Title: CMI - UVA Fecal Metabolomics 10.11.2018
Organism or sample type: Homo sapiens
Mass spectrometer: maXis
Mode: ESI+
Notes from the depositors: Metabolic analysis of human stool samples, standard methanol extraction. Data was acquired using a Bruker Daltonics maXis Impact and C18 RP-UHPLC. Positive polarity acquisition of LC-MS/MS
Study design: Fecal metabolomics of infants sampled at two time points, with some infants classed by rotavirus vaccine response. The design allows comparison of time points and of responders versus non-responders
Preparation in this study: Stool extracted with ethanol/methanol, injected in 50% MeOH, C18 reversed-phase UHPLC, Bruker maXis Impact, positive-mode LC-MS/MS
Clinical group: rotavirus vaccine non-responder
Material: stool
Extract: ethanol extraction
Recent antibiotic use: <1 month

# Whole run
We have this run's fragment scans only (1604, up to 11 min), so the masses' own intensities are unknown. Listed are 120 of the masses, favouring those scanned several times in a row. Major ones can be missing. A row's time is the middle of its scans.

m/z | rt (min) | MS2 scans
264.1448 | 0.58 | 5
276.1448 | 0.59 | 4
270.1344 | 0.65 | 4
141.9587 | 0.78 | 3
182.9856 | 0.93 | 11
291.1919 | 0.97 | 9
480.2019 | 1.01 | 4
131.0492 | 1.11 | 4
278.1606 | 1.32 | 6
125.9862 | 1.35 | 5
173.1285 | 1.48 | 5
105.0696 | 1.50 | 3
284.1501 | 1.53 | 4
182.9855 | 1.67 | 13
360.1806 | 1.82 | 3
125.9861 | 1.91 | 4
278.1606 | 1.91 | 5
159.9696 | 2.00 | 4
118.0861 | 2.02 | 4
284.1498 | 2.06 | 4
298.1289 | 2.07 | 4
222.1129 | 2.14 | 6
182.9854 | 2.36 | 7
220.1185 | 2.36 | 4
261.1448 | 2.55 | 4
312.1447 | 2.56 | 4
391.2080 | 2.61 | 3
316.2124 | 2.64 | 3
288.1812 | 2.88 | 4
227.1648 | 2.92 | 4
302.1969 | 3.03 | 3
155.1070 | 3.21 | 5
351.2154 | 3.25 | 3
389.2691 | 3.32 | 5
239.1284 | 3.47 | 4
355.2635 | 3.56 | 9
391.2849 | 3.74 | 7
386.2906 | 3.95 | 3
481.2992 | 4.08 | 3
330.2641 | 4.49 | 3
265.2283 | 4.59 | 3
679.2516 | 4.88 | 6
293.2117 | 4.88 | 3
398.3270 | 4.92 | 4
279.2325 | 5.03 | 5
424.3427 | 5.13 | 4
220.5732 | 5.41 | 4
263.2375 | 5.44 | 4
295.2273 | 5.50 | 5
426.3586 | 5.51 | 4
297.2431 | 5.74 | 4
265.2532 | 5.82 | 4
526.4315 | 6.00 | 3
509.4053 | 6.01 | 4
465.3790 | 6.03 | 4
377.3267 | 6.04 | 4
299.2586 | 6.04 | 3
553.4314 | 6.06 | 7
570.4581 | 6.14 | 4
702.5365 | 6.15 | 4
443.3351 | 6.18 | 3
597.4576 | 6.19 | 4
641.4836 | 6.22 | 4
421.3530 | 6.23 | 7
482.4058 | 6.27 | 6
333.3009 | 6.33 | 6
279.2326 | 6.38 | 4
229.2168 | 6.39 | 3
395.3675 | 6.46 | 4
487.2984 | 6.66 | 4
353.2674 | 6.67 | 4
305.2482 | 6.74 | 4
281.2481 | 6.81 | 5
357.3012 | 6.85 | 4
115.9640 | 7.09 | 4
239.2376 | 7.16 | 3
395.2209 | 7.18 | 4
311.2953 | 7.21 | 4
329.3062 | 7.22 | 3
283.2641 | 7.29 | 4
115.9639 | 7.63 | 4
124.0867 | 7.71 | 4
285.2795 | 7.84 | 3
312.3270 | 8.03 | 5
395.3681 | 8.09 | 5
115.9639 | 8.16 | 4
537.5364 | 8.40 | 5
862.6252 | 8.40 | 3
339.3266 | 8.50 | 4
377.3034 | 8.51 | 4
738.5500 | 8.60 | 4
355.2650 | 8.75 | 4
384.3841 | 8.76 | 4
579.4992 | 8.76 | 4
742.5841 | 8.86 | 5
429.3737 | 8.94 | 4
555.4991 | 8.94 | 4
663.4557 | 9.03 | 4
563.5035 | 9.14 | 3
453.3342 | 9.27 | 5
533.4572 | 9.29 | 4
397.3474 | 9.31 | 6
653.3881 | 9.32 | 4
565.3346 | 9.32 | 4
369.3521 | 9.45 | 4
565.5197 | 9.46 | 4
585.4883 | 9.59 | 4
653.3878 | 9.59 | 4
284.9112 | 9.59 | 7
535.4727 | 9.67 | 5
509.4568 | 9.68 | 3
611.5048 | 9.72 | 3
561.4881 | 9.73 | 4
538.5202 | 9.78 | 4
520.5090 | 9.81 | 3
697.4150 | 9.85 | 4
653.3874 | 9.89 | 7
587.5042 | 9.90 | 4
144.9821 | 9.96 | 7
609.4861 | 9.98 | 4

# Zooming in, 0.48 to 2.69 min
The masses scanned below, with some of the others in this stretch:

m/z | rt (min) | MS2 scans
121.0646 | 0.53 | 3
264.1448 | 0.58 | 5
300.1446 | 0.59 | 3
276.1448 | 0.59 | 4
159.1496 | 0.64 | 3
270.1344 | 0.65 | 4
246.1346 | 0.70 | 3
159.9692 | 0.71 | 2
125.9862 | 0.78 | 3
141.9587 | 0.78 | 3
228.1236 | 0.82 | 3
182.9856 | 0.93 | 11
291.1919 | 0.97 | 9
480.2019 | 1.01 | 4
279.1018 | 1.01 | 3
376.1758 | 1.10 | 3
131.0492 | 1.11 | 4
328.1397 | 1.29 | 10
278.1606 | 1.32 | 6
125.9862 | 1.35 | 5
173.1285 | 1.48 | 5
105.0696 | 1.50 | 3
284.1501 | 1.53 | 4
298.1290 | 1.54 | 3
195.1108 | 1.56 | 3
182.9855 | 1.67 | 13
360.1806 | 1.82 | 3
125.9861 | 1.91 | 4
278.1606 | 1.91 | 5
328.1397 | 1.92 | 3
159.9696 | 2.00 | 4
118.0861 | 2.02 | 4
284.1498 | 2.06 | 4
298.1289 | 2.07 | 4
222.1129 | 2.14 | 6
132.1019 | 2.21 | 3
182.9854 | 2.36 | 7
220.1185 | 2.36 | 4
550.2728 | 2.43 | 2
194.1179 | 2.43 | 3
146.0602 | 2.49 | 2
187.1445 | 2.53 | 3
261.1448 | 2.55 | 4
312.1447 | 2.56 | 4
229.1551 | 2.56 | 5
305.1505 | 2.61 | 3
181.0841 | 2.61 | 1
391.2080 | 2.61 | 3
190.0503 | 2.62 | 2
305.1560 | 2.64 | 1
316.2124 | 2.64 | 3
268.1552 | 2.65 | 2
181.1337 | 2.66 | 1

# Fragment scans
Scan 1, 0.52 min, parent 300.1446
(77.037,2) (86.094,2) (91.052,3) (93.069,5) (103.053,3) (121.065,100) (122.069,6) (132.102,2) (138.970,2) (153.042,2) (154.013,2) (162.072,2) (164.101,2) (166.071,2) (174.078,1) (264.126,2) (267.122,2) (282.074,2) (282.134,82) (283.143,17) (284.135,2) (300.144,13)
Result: Fragment formulas: 282.134 C14H20NO5+, 121.065 C8H9O+. Likely formula C14H21NO6 ([M+H]+, ion C14H22NO6+).
Structure candidates for C14H21NO6 [M+H]+, most likely first:
Oc1ccc(CCNCC2(O)OCC(O)C(O)C2O)cc1 (in silico) (0.06)
OCC1OC(O)(CNCCc2ccc(O)cc2)C(O)C1O (in silico) (0.05)
other (0.89)

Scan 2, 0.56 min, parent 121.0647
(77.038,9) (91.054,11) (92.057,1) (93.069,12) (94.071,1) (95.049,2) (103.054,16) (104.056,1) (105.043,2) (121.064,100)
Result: Ion formula C8H9O+; adduct and structure open.

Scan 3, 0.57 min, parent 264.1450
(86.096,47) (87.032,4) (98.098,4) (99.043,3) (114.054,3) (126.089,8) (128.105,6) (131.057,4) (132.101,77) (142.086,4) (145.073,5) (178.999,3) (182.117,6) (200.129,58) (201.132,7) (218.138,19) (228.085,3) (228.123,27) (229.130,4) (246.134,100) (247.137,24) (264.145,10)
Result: Likely formula C11H21NO6 ([M+H]+, ion C11H22NO6+). Likely class: Carboxylic acids and derivatives.
Structure candidates for C11H21NO6 [M+H]+, most likely first:
CC(C)CC(NCC(=O)C(O)C(O)CO)C(=O)O (0.08)
CC(C)CC(NC1OC(CO)C(O)C1O)C(=O)O (in silico) (0.03)
CC(C)CC(NC(=O)CC(O)C(O)CO)C(=O)O (in silico) (0.03)
other (0.86)

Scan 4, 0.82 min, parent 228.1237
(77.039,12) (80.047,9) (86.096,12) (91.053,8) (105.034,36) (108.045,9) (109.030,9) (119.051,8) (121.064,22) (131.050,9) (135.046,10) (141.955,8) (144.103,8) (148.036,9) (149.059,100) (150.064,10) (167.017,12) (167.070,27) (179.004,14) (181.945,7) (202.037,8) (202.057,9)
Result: Ion formula C11H18NO4+; adduct and structure open.

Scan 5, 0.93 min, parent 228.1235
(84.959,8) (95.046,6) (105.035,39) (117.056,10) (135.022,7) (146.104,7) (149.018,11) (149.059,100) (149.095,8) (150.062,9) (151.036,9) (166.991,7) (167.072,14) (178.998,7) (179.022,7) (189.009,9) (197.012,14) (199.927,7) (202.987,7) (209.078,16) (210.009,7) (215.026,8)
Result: Ion formula C11H18NO4+; adduct and structure open.

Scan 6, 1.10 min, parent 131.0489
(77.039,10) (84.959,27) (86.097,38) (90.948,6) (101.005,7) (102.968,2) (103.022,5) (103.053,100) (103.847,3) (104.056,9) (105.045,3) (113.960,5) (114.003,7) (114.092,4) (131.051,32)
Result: Precursor loses CO to 103.053. Small ions: 77.039 C6H5+.

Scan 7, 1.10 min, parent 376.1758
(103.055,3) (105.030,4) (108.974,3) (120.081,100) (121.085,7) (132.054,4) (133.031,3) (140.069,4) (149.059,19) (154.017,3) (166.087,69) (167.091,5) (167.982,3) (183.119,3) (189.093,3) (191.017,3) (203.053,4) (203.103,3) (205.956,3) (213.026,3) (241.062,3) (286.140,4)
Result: Ion formula C20H26NO6+; adduct and structure open.

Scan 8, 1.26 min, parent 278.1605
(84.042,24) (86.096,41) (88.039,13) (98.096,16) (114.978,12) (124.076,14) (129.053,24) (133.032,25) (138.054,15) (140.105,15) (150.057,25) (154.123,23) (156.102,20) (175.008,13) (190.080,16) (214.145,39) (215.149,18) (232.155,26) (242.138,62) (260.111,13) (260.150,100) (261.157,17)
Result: Fragment formulas: 260.150 C12H22NO5+, 242.138 C12H20NO4+, 232.155 C11H22NO4+, 156.102 C8H14NO2+, 154.123 C9H16NO+, 86.096 C5H12N+. Ion formula C12H24NO6+; adduct and structure open.
Structure candidates for C12H23NO6 [M+H]+, most likely first:
O=C(O)CCCCCN1CC(O)C(O)C(O)C1CO (0.21)
O=COCCCCCN1CC(O)C(O)C(O)C1CO (0.04)
other (0.75)

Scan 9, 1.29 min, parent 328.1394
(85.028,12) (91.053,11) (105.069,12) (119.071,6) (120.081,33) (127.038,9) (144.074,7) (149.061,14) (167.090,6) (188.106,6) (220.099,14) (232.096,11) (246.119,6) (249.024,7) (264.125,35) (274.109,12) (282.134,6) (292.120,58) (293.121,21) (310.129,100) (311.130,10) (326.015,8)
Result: Fragments: 310.129 C15H20NO6+, 120.081 C8H10N+. Likely formula C15H21NO7 ([M+H]+, ion C15H22NO7+).
Structure candidates for C15H21NO7 [M+H]+, most likely first:
O=CC(NC(Cc1ccccc1)C(=O)O)C(O)C(O)C(O)CO (0.20)
other (0.80)

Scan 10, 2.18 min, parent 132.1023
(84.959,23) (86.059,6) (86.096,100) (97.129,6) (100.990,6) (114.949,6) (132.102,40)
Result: Likely formula C6H13NO2 ([M+H]+, ion C6H14NO2+). Likely class: Carboxylic acids and derivatives.
Structure candidates for C6H13NO2 [M+H]+, most likely first:
Leucine, CC(C)CC(N)C(=O)O (0.14)
Isoleucine, CCC(C)C(N)C(=O)O (0.04)
other (0.82)

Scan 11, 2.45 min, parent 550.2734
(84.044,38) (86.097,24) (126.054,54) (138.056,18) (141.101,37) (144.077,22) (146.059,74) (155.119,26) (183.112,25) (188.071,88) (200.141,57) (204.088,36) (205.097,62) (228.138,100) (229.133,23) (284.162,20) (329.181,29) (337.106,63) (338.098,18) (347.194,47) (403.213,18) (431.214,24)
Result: Assigned ions: 228.138 C15H18NO+, 205.097 C11H13N2O2+, 188.071 C11H10NO2+, 84.044 C4H6NO+. Likely formula C22H39N5O11 ([M+H]+, ion C22H40N5O11+).

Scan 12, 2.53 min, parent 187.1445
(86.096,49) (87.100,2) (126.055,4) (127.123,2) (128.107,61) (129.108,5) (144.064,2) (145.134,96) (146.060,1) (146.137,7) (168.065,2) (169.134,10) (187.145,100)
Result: C9H18N2O2, seen as [M+H]+; assigned to N-(5-acetamidopentyl)acetamide, CC(=O)NCCCCCNC(C)=O. Likely class: Carboxylic acids and derivatives.
Structure candidates for C9H18N2O2 [M+H]+, most likely first:
N-(5-acetamidopentyl)acetamide, CC(=O)NCCCCCNC(C)=O (0.99)
other (0.01)

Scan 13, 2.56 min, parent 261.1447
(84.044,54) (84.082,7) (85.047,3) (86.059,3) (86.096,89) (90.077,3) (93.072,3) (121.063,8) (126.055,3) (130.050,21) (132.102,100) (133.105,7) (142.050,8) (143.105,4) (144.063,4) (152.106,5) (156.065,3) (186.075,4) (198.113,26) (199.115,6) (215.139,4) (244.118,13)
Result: Assigned product ions: 132.102 C6H14NO2+, 86.096 C5H12N+. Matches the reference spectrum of gamma-Glutamylleucine. Formula C11H20N2O5, ion [M+H]+, structure CC(C)CC(N=C(O)CCC(N)C(=O)O)C(=O)O. Stereochemistry is not determined.

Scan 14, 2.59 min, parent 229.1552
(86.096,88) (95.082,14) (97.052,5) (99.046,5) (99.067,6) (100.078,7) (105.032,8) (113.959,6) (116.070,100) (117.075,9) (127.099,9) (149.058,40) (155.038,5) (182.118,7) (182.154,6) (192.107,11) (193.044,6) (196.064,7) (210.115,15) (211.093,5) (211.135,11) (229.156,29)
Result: Likely formula C11H20N2O3 ([M+H]+, ion C11H21N2O3+). Likely class: Carboxylic acids and derivatives.
Structure candidates for C11H20N2O3 [M+H]+, most likely first:
H-Ile-Pro-OH, CCC(C)C(N)C(=O)N1CCCC1C(=O)O (0.14)
Leucylproline, CC(C)CC(N)C(=O)N1CCCC1C(=O)O (0.12)
other (0.74)

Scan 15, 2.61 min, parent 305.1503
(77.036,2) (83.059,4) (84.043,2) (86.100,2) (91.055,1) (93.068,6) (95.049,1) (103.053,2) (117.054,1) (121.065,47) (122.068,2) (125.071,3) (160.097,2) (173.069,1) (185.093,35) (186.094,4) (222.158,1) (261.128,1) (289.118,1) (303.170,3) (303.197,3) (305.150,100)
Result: Likely formula C16H20N2O4 ([M+H]+, ion C16H21N2O4+).

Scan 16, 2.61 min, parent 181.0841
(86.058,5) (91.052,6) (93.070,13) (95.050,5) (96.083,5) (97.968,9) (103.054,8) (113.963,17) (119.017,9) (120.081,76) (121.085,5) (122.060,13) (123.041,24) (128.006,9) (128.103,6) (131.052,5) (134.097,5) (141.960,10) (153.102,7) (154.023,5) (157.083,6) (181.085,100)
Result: Small ions: 122.060 C7H8NO+.

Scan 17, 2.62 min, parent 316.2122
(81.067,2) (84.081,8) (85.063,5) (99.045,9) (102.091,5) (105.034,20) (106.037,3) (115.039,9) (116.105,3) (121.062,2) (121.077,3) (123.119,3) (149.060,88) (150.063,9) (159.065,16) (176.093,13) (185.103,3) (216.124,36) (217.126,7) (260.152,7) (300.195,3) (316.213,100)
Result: Best ion formula, uncertain: C16H30NO5+. A better scan would help confirm this.

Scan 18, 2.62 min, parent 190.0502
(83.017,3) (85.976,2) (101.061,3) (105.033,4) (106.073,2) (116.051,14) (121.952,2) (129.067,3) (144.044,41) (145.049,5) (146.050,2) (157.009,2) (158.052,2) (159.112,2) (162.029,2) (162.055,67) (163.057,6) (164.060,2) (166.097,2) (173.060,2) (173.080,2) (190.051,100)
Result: Likely formula C10H7NO3 ([M+H]+, ion C10H8NO3+). A better scan would help confirm this.
Structure candidates for C10H7NO3 [M+H]+, most likely first:
8-hydroxy-2-quinolinecarboxylic acid, O=C(O)c1ccc2cccc(O)c2n1 (0.13)
Kynurenic acid, O=C(O)c1cc(=O)c2ccccc2[nH]1 (0.09)
other (0.78)

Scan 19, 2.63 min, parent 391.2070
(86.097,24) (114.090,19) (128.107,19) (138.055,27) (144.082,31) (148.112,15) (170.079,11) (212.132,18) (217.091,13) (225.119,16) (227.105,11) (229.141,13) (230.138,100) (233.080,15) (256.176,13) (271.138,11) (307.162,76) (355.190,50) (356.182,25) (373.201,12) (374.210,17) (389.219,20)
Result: Best ion formula, uncertain: C17H31N2O8+. A better scan would help confirm this.

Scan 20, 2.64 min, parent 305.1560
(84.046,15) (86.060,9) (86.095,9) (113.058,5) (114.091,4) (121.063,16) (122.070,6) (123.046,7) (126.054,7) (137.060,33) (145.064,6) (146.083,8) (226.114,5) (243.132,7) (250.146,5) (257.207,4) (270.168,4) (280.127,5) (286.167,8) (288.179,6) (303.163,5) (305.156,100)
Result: Small ions: 137.060 C8H9O2+, 86.060 C4H8NO+.

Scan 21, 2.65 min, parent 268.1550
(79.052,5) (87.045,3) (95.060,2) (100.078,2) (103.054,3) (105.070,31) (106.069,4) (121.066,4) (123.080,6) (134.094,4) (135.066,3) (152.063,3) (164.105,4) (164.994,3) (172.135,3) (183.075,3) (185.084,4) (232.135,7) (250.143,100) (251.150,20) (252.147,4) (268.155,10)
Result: Fragments: 250.143 C14H20NO3+, 105.070 C8H9+. Likely formula C14H21NO4 ([M+H]+, ion C14H22NO4+).
Structure candidates for C14H21NO4 [M+H]+, most likely first:
CC1OC(O)C(NCCc2ccccc2)C(O)C1O (in silico) (0.11)
2-methyl-6-(2-phenylethylamino)oxane-3,4,5-triol, CC1OC(NCCc2ccccc2)C(O)C(O)C1O (0.05)
other (0.84)

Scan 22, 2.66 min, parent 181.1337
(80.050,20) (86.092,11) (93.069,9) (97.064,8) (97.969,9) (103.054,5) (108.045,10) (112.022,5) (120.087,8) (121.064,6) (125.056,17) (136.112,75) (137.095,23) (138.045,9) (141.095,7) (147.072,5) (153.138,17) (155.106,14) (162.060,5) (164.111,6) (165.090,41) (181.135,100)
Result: Precursor loses CO to 153.138, CH3NO to 136.112. Small ions: 136.112 C9H14N+, 80.050 C5H6N+.

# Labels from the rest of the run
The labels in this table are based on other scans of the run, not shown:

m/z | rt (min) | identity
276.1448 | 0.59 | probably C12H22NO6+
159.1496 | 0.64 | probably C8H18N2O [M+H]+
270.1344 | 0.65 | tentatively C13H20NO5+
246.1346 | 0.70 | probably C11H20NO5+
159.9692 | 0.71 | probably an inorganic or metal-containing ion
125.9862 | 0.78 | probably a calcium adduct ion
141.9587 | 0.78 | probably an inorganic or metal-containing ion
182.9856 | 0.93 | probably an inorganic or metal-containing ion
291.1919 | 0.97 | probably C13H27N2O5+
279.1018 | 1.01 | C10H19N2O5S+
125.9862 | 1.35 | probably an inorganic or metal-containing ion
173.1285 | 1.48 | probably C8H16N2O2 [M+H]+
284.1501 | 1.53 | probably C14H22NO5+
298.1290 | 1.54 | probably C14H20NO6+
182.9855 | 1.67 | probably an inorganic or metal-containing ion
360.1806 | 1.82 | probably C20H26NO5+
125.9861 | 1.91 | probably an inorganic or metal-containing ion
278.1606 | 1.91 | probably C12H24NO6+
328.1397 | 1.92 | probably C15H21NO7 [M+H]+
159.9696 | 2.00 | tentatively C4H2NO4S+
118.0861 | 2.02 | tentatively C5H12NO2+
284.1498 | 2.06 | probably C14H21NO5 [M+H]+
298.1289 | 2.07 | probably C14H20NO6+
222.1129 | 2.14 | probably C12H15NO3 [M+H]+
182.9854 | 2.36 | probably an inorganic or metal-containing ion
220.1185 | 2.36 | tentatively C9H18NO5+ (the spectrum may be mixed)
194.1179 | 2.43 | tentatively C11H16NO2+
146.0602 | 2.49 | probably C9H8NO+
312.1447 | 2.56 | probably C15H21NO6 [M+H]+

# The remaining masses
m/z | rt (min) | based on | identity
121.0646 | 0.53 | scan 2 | C8H9O+
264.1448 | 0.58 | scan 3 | probably C11H21NO6 [M+H]+
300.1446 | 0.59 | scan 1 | probably C14H21NO6 [M+H]+
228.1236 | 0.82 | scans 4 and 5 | C11H18NO4+
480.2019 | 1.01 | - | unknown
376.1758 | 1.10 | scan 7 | C20H26NO6+
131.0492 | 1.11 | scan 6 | unknown
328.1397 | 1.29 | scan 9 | probably C15H21NO7 [M+H]+
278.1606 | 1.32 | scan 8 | C12H24NO6+
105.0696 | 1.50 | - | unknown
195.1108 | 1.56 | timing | probably [M+Na]+ of the molecule that gives 173.1285 (C8H16N2O2)
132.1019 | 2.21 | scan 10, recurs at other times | probably C6H13NO2 [M+H]+ (perhaps background, or a peak's tail)
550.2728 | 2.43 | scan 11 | probably C22H39N5O11 [M+H]+
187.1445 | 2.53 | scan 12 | N-(5-acetamidopentyl)acetamide, C9H18N2O2 [M+H]+
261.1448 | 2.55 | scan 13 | putatively gamma-Glutamylleucine or an isomer, C11H20N2O5 [M+H]+
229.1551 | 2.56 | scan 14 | probably C11H20N2O3 [M+H]+
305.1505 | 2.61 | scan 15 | probably C16H20N2O4 [M+H]+
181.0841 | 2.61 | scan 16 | unknown
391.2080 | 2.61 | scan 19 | tentatively C17H31N2O8+
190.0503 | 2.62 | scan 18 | probably C10H7NO3 [M+H]+
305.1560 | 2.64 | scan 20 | unknown
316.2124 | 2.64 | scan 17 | tentatively C16H30NO5+
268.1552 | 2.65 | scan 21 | probably C14H21NO4 [M+H]+
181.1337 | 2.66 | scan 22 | unknown

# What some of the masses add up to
- At 1.48 min, 2 masses probably come from one molecule, C8H16N2O2: 173.1285 [M+H]+ and 195.1108 [M+Na]+.